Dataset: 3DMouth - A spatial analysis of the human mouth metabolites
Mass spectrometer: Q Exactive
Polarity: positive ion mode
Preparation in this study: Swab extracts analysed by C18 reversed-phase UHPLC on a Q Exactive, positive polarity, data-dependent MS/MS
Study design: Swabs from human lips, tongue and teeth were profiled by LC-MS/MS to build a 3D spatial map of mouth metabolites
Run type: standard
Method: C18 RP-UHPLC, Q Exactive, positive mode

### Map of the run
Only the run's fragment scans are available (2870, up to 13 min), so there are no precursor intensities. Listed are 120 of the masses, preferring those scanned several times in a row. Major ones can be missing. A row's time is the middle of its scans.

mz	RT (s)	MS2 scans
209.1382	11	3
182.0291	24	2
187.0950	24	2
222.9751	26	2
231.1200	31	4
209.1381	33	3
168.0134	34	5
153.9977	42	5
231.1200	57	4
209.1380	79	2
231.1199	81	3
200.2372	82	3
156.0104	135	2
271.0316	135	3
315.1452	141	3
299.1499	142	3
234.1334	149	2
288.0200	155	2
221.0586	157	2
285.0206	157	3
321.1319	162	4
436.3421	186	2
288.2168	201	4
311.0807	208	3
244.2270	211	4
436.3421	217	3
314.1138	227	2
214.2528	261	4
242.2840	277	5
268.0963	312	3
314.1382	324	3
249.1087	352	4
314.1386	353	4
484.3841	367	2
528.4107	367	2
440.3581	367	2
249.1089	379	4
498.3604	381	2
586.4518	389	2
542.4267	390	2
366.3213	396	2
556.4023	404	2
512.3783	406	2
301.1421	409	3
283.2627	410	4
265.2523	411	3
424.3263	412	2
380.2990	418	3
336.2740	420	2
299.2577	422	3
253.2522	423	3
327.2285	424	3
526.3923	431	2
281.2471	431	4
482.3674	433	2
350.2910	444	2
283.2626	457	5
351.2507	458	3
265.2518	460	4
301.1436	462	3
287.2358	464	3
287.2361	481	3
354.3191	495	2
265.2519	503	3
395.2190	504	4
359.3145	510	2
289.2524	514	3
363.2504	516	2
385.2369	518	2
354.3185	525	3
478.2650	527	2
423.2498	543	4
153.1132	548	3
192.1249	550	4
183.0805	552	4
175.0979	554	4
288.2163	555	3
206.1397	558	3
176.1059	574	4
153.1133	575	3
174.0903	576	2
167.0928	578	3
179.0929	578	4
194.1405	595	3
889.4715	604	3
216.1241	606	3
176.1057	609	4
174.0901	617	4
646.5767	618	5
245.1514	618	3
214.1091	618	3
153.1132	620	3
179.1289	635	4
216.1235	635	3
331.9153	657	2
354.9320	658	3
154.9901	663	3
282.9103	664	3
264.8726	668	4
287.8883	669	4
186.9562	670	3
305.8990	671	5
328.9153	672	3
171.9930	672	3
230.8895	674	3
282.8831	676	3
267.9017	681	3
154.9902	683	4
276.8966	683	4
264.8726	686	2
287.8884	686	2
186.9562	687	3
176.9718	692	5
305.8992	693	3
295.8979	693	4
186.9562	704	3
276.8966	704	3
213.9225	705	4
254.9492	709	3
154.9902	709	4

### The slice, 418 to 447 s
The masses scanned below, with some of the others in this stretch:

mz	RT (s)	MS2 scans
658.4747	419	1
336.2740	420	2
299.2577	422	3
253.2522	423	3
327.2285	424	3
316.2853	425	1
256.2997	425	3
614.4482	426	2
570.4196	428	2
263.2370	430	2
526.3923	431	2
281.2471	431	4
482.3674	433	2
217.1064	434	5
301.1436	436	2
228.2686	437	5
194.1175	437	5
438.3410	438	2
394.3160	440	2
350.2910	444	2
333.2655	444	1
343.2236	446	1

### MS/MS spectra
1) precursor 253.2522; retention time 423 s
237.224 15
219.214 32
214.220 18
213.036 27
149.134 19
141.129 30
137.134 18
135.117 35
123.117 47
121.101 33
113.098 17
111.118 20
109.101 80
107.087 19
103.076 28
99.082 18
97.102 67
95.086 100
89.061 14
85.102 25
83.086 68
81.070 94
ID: Composition C17H33O+; not identified further. Another ion of the same compound would help confirm this. Confidence 0.98.
Fragment ions: 81.070 C6H9+ (loss of C11H24O); 83.086 C6H11+ (loss of C11H22O); 85.102 C6H13+ (loss of C11H20O); 95.086 C7H11+ (loss of C10H22O); 97.102 C7H13+ (loss of C10H20O); 99.082 C6H11O+ (loss of C11H22); 107.087 C8H11+; 109.101 C8H13+ (loss of C9H20O); 111.118 C8H15+ (loss of C9H18O); 113.098 C7H13O+ (loss of C10H20); 121.101 C9H13+; 123.117 C9H15+ (loss of C8H18O); 135.117 C10H15+; 137.134 C10H17+ (loss of C7H16O); 141.129 C9H17O+ (loss of C8H16); 219.214 C16H27+; 237.224 C16H29O+ (loss of CH4)

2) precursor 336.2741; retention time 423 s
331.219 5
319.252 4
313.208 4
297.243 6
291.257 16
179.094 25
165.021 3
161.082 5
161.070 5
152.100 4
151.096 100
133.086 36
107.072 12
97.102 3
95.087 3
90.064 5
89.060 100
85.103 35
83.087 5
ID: Ion C17H38NO5+, likely [M+NH4]+ of C17H34O5; structure open. Confidence 0.99. Likely class: Carboxylic acids and derivatives.
Structure candidates for C17H34O5 [M+NH4]+, most likely first: CCCCCCCCCCOCCOCCOCCOC=O (in silico), p=0.17; other, p=0.83
Fragment ions: 83.087 C6H11+; 85.103 C6H13+; 107.072 C4H11O3+; 151.096 C6H15O4+ (loss of C11H23NO); 161.082 C7H13O4+

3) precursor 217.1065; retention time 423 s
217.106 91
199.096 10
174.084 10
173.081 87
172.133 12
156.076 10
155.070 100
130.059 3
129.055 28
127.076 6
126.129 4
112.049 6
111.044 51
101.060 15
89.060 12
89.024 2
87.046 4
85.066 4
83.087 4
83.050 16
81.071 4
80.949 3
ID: Composition C10H17O5+; not identified further. Possibly formed in the source. Confidence 0.99.
Fragment ions: 83.050 C5H7O+ (loss of C5H10O4); 87.046 C4H7O2+ (loss of C6H10O3); 89.060 C4H9O2+ (loss of C6H8O3); 101.060 C5H9O2+ (loss of C5H8O3); 111.044 C6H7O2+ (loss of C4H10O3); 127.076 C7H11O2+ (loss of C3H6O3); 129.055 C6H9O3+ (loss of C4H8O2); 155.070 C8H11O3+ (loss of C2H6O2); 173.081 C8H13O4+ (loss of C2H4O); 199.096 C10H15O4+ (loss of H2O); 217.106 C10H17O5+ (precursor)

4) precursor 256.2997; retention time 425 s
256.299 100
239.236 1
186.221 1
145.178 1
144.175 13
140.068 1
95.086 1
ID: Composition C17H38N+; not identified further. Confidence 1.00. Likely class: Organonitrogen compounds.
Fragment ions: 144.175 C9H22N+ (loss of C8H16); 186.221 C12H28N+ (loss of C5H10); 256.299 C17H38N+ (precursor)

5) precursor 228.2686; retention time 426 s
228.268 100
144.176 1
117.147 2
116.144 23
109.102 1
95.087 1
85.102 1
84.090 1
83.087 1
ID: Composition C15H34N+; not identified further. Confidence 0.98. Likely class: Organonitrogen compounds.
Fragment ions: 116.144 C7H18N+ (loss of C8H16); 228.268 C15H34N+ (precursor)

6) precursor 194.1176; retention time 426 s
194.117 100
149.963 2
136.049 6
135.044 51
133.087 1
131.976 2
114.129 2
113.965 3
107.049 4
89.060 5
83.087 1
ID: Composition C11H16NO2+; not identified further. Confidence 0.99.
Fragment ions: 107.049 C7H7O+ (loss of C4H9NO); 135.044 C8H7O2+ (loss of C3H9N); 194.117 C11H16NO2+ (precursor)

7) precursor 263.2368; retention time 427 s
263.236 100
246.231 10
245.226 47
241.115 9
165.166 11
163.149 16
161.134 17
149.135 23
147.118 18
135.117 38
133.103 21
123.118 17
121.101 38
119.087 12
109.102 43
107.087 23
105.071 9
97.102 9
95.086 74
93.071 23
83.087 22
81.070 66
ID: Composition C18H31O+; not identified further. Confidence 1.00. Likely class: Fatty Acyls.
Fragment ions: 81.070 C6H9+ (loss of C12H22O); 83.087 C6H11+ (loss of C12H20O); 93.071 C7H9+ (loss of C11H22O); 95.086 C7H11+ (loss of C11H20O); 97.102 C7H13+ (loss of C11H18O); 105.071 C8H9+ (loss of C10H22O); 107.087 C8H11+ (loss of C10H20O); 109.102 C8H13+ (loss of C10H18O); 119.087 C9H11+ (loss of C9H20O); 121.101 C9H13+ (loss of C9H18O); 123.118 C9H15+ (loss of C9H16O); 133.103 C10H13+ (loss of C8H18O); 135.117 C10H15+ (loss of C8H16O); 147.118 C11H15+ (loss of C7H16O); 149.135 C11H17+ (loss of C7H14O); 161.134 C12H17+ (loss of C6H14O); 163.149 C12H19+ (loss of C6H12O); 165.166 C12H21+ (loss of C6H10O); 245.226 C18H29+ (loss of H2O); 263.236 C18H31O+ (precursor)

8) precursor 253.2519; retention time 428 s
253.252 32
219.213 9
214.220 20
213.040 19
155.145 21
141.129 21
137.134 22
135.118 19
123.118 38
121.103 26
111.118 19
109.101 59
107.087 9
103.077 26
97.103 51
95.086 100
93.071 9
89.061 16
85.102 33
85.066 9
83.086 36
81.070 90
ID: Composition C17H33O+; not identified further. Another ion of the same compound would help confirm this. Confidence 0.92.
Fragment ions: 81.070 C6H9+ (loss of C11H24O); 83.086 C6H11+ (loss of C11H22O); 85.066 C5H9O+ (loss of C12H24); 85.102 C6H13+ (loss of C11H20O); 93.071 C7H9+; 95.086 C7H11+ (loss of C10H22O); 97.103 C7H13+ (loss of C10H20O); 107.087 C8H11+; 109.101 C8H13+ (loss of C9H20O); 111.118 C8H15+ (loss of C9H18O); 121.103 C9H13+; 123.118 C9H15+ (loss of C8H18O); 135.118 C10H15+; 137.134 C10H17+ (loss of C7H16O); 141.129 C9H17O+ (loss of C8H16); 155.145 C10H19O+ (loss of C7H14); 219.213 C16H27+; 253.252 C17H33O+ (precursor)

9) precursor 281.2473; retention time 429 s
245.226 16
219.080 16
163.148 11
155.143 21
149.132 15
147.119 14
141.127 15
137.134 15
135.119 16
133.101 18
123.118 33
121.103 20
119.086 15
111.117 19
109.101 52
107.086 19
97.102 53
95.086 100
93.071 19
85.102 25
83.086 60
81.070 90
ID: Composition C18H33O2+; not identified further. Confidence 1.00. Likely class: Fatty Acyls.
Fragment ions: 81.070 C6H9+; 83.086 C6H11+ (loss of C12H22O2); 85.102 C6H13+ (loss of C12H20O2); 93.071 C7H9+ (loss of C11H24O2); 95.086 C7H11+ (loss of C11H22O2); 97.102 C7H13+ (loss of C11H20O2); 107.086 C8H11+ (loss of C10H22O2); 109.101 C8H13+ (loss of C10H20O2); 111.117 C8H15+ (loss of C10H18O2); 119.086 C9H11+; 121.103 C9H13+ (loss of C9H20O2); 123.118 C9H15+ (loss of C9H18O2); 133.101 C10H13+; 135.119 C10H15+ (loss of C8H18O2); 137.134 C10H17+ (loss of C8H16O2); 141.127 C9H17O+ (loss of C9H16O); 147.119 C11H15+; 149.132 C11H17+ (loss of C7H16O2); 155.143 C10H19O+ (loss of C8H14O); 163.148 C12H19+ (loss of C6H14O2); 245.226 C18H29+ (loss of 2 H2O)

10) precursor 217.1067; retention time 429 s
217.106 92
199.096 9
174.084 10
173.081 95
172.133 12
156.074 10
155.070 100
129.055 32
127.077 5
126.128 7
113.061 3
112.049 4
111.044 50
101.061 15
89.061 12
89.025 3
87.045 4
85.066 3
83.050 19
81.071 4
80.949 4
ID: Composition C10H17O5+; not identified further. Possibly formed in the source. Confidence 0.99.
Fragment ions: 81.071 C6H9+ (loss of C4H8O5); 83.050 C5H7O+ (loss of C5H10O4); 89.061 C4H9O2+ (loss of C6H8O3); 101.061 C5H9O2+ (loss of C5H8O3); 111.044 C6H7O2+ (loss of C4H10O3); 127.077 C7H11O2+ (loss of C3H6O3); 129.055 C6H9O3+ (loss of C4H8O2); 155.070 C8H11O3+ (loss of C2H6O2); 173.081 C8H13O4+ (loss of C2H4O); 199.096 C10H15O4+ (loss of H2O); 217.106 C10H17O5+ (precursor)

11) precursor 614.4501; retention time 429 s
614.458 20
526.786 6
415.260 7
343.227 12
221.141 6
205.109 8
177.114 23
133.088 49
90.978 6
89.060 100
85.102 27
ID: Ion C30H64NO11+, likely [M+NH4]+ of C30H60O11; structure open. Confidence 0.94. Likely class: Carboxylic acids and derivatives.
Structure candidates for C30H60O11 [M+NH4]+, most likely first: CCCCCCCCCCCOCCOCCOCCOCCOCCOCCOCCOCCOCCC(=O)O (in silico), p=0.11; CCCCCCCCCCCC(=O)OCCOCCOCCOCCOCCOCCOCCOCCOCCO, p=0.06; CCCCCCCCCCCOCCOCCOCCOCCOCCOCCOCCOCCOCC(=O)OC (in silico), p=0.06; other, p=0.77
Fragment ions: 85.102 C6H13+; 89.060 C4H9O2+; 133.088 C6H13O3+; 177.114 C8H17O4+; 205.109 C9H17O5+; 221.141 C10H21O5+

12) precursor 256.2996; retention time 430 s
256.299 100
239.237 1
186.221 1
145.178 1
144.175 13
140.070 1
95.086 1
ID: Composition C17H38N+; not identified further. Confidence 1.00. Likely class: Organonitrogen compounds.
Fragment ions: 144.175 C9H22N+ (loss of C8H16); 186.221 C12H28N+ (loss of C5H10); 256.299 C17H38N+ (precursor)

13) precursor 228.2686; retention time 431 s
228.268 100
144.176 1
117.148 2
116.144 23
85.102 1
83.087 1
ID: Composition C15H34N+; not identified further. Confidence 0.98. Likely class: Organonitrogen compounds.
Fragment ions: 116.144 C7H18N+ (loss of C8H16); 228.268 C15H34N+ (precursor)

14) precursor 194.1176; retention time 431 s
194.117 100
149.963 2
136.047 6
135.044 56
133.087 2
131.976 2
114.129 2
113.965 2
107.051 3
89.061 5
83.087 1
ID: Composition C11H16NO2+; not identified further. Confidence 0.99.
Fragment ions: 107.051 C7H7O+ (loss of C4H9NO); 135.044 C8H7O2+ (loss of C3H9N); 194.117 C11H16NO2+ (precursor)

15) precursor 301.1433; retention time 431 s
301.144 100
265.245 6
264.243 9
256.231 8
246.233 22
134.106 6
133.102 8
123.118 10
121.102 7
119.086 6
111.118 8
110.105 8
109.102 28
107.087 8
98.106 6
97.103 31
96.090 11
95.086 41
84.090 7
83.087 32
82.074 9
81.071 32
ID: Ion C16H22NaO4+, likely [M+Na]+ of C16H22O4; structure open. Confidence 0.91. Likely class: Benzene and substituted derivatives. Another ion of the same compound would help confirm this.
Fragment ions: 81.071 C6H9+; 83.087 C6H11+; 95.086 C7H11+; 97.103 C7H13+; 107.087 C8H11+ (loss of C8H11NaO4); 109.102 C8H13+ (loss of C8H9NaO4); 111.118 C8H15+ (loss of C8H7NaO4); 119.086 C9H11+ (loss of C7H11NaO4); 121.102 C9H13+ (loss of C7H9NaO4); 123.118 C9H15+ (loss of C7H7NaO4); 133.102 C10H13+ (loss of C6H9NaO4); 301.144 C16H22NaO4+ (precursor)

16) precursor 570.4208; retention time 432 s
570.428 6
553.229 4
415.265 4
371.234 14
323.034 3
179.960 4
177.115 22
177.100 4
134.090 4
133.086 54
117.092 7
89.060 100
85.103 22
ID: Composition C28H60NO10+; not identified further. Confidence 0.96. Likely class: Carboxylic acids and derivatives.
Fragment ions: 85.103 C6H13+; 89.060 C4H9O2+; 117.092 C6H13O2+; 133.086 C6H13O3+; 570.428 C28H60NO10+ (precursor)

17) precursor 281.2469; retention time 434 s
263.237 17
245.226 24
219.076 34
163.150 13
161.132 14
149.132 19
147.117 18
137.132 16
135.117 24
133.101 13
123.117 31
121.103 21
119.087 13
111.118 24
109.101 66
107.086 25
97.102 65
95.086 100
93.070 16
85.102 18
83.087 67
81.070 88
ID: Composition C18H33O2+; not identified further. Confidence 1.00. Likely class: Fatty Acyls.
Fragment ions: 81.070 C6H9+; 83.087 C6H11+ (loss of C12H22O2); 85.102 C6H13+ (loss of C12H20O2); 93.070 C7H9+ (loss of C11H24O2); 95.086 C7H11+ (loss of C11H22O2); 97.102 C7H13+ (loss of C11H20O2); 107.086 C8H11+ (loss of C10H22O2); 109.101 C8H13+ (loss of C10H20O2); 111.118 C8H15+ (loss of C10H18O2); 119.087 C9H11+; 121.103 C9H13+ (loss of C9H20O2); 123.117 C9H15+ (loss of C9H18O2); 133.101 C10H13+; 135.117 C10H15+ (loss of C8H18O2); 137.132 C10H17+ (loss of C8H16O2); 147.117 C11H15+; 149.132 C11H17+ (loss of C7H16O2); 163.150 C12H19+ (loss of C6H14O2); 245.226 C18H29+ (loss of 2 H2O); 263.237 C18H31O+ (loss of H2O)

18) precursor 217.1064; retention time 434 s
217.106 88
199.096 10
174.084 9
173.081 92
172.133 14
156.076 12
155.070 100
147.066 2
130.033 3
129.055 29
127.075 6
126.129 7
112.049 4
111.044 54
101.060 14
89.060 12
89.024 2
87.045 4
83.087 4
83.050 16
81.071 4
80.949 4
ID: Composition C10H17O5+; not identified further. Possibly formed in the source. Confidence 0.99.
Fragment ions: 81.071 C6H9+ (loss of C4H8O5); 83.050 C5H7O+ (loss of C5H10O4); 83.087 C6H11+ (loss of C4H6O5); 89.060 C4H9O2+ (loss of C6H8O3); 101.060 C5H9O2+ (loss of C5H8O3); 111.044 C6H7O2+ (loss of C4H10O3); 127.075 C7H11O2+ (loss of C3H6O3); 129.055 C6H9O3+ (loss of C4H8O2); 155.070 C8H11O3+ (loss of C2H6O2); 173.081 C8H13O4+ (loss of C2H4O); 199.096 C10H15O4+ (loss of H2O); 217.106 C10H17O5+ (precursor)

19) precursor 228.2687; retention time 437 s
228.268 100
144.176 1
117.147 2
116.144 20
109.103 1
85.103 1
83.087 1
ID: Composition C15H34N+; not identified further. Confidence 0.98. Likely class: Organonitrogen compounds.
Fragment ions: 116.144 C7H18N+ (loss of C8H16); 228.268 C15H34N+ (precursor)

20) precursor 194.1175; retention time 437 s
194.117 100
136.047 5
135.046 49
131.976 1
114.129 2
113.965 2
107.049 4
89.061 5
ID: Composition C11H16NO2+; not identified further. Confidence 0.99.
Fragment ions: 107.049 C7H7O+ (loss of C4H9NO); 135.046 C8H7O2+ (loss of C3H9N); 194.117 C11H16NO2+ (precursor)

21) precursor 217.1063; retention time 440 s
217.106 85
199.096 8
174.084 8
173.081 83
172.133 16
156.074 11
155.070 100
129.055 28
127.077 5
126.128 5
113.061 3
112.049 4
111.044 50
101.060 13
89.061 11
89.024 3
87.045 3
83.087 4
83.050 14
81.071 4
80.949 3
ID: Composition C10H17O5+; not identified further. Possibly formed in the source. Confidence 0.99.
Fragment ions: 83.050 C5H7O+ (loss of C5H10O4); 83.087 C6H11+ (loss of C4H6O5); 89.061 C4H9O2+ (loss of C6H8O3); 101.060 C5H9O2+ (loss of C5H8O3); 111.044 C6H7O2+ (loss of C4H10O3); 127.077 C7H11O2+ (loss of C3H6O3); 129.055 C6H9O3+ (loss of C4H8O2); 155.070 C8H11O3+ (loss of C2H6O2); 173.081 C8H13O4+ (loss of C2H4O); 199.096 C10H15O4+ (loss of H2O); 217.106 C10H17O5+ (precursor)

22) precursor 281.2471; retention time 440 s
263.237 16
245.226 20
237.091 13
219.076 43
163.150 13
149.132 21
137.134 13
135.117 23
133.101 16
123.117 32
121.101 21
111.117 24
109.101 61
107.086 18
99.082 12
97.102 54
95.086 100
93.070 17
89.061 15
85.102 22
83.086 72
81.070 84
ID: Composition C18H33O2+; not identified further. Confidence 1.00. Likely class: Fatty Acyls.
Fragment ions: 81.070 C6H9+; 83.086 C6H11+ (loss of C12H22O2); 85.102 C6H13+ (loss of C12H20O2); 93.070 C7H9+ (loss of C11H24O2); 95.086 C7H11+ (loss of C11H22O2); 97.102 C7H13+ (loss of C11H20O2); 99.082 C6H11O+ (loss of C12H22O); 107.086 C8H11+ (loss of C10H22O2); 109.101 C8H13+ (loss of C10H20O2); 111.117 C8H15+ (loss of C10H18O2); 121.101 C9H13+ (loss of C9H20O2); 123.117 C9H15+ (loss of C9H18O2); 133.101 C10H13+; 135.117 C10H15+ (loss of C8H18O2); 137.134 C10H17+ (loss of C8H16O2); 149.132 C11H17+ (loss of C7H16O2); 163.150 C12H19+ (loss of C6H14O2); 245.226 C18H29+ (loss of 2 H2O); 263.237 C18H31O+ (loss of H2O)

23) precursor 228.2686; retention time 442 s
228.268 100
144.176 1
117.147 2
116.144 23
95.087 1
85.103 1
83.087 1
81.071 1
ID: Composition C15H34N+; not identified further. Confidence 0.98. Likely class: Organonitrogen compounds.
Fragment ions: 116.144 C7H18N+ (loss of C8H16); 228.268 C15H34N+ (precursor)

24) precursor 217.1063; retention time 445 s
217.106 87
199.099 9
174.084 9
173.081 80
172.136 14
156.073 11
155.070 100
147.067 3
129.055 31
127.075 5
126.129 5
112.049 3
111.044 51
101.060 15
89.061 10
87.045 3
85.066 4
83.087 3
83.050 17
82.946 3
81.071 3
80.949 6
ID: Composition C10H17O5+; not identified further. Confidence 0.99.
Fragment ions: 83.050 C5H7O+ (loss of C5H10O4); 89.061 C4H9O2+ (loss of C6H8O3); 101.060 C5H9O2+ (loss of C5H8O3); 111.044 C6H7O2+ (loss of C4H10O3); 127.075 C7H11O2+ (loss of C3H6O3); 129.055 C6H9O3+ (loss of C4H8O2); 155.070 C8H11O3+ (loss of C2H6O2); 173.081 C8H13O4+ (loss of C2H4O); 199.099 C10H15O4+ (loss of H2O); 217.106 C10H17O5+ (precursor)

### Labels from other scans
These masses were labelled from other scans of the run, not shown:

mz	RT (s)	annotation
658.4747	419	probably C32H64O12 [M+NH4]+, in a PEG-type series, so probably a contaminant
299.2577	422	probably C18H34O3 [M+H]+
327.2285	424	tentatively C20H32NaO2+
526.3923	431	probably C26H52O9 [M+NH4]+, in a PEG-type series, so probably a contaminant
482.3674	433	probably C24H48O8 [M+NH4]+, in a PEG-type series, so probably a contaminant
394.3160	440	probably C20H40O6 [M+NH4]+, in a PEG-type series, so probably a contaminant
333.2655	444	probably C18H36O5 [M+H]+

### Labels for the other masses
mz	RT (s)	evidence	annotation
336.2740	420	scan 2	probably C17H34O5 [M+NH4]+, in a PEG-type series, so probably a contaminant
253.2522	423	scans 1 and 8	probably C17H33O+
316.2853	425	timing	probably [M+NH4]+ of the molecule that gives 299.2577 (C18H34O3)
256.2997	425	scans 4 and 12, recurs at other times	C17H38N+ (perhaps background, or a peak's tail)
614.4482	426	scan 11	probably C30H60O11 [M+NH4]+, in a PEG-type series, so probably a contaminant
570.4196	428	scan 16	C28H60NO10+, in a PEG-type series, so probably a contaminant
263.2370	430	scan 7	C18H31O+
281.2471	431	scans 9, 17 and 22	C18H33O2+
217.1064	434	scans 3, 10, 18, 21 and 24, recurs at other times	C10H17O5+ (perhaps background, or a peak's tail)
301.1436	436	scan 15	probably C16H22O4 [M+Na]+
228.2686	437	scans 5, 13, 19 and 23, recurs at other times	C15H34N+ (perhaps background, or a peak's tail)
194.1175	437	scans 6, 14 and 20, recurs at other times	C11H16NO2+ (perhaps background, or a peak's tail)
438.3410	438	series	probably an ethoxylated polymer, in a series with steps of C2H4O
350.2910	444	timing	probably [M+NH4]+ of the molecule that gives 333.2655 (C18H36O5)
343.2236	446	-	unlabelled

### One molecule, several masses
- At 422 s, 2 masses probably come from one molecule, C18H34O3: 299.2577 [M+H]+ and 316.2853 [M+NH4]+.
- At 444 s, 2 masses probably come from one molecule, C18H36O5: 333.2655 [M+H]+ and 350.2910 [M+NH4]+.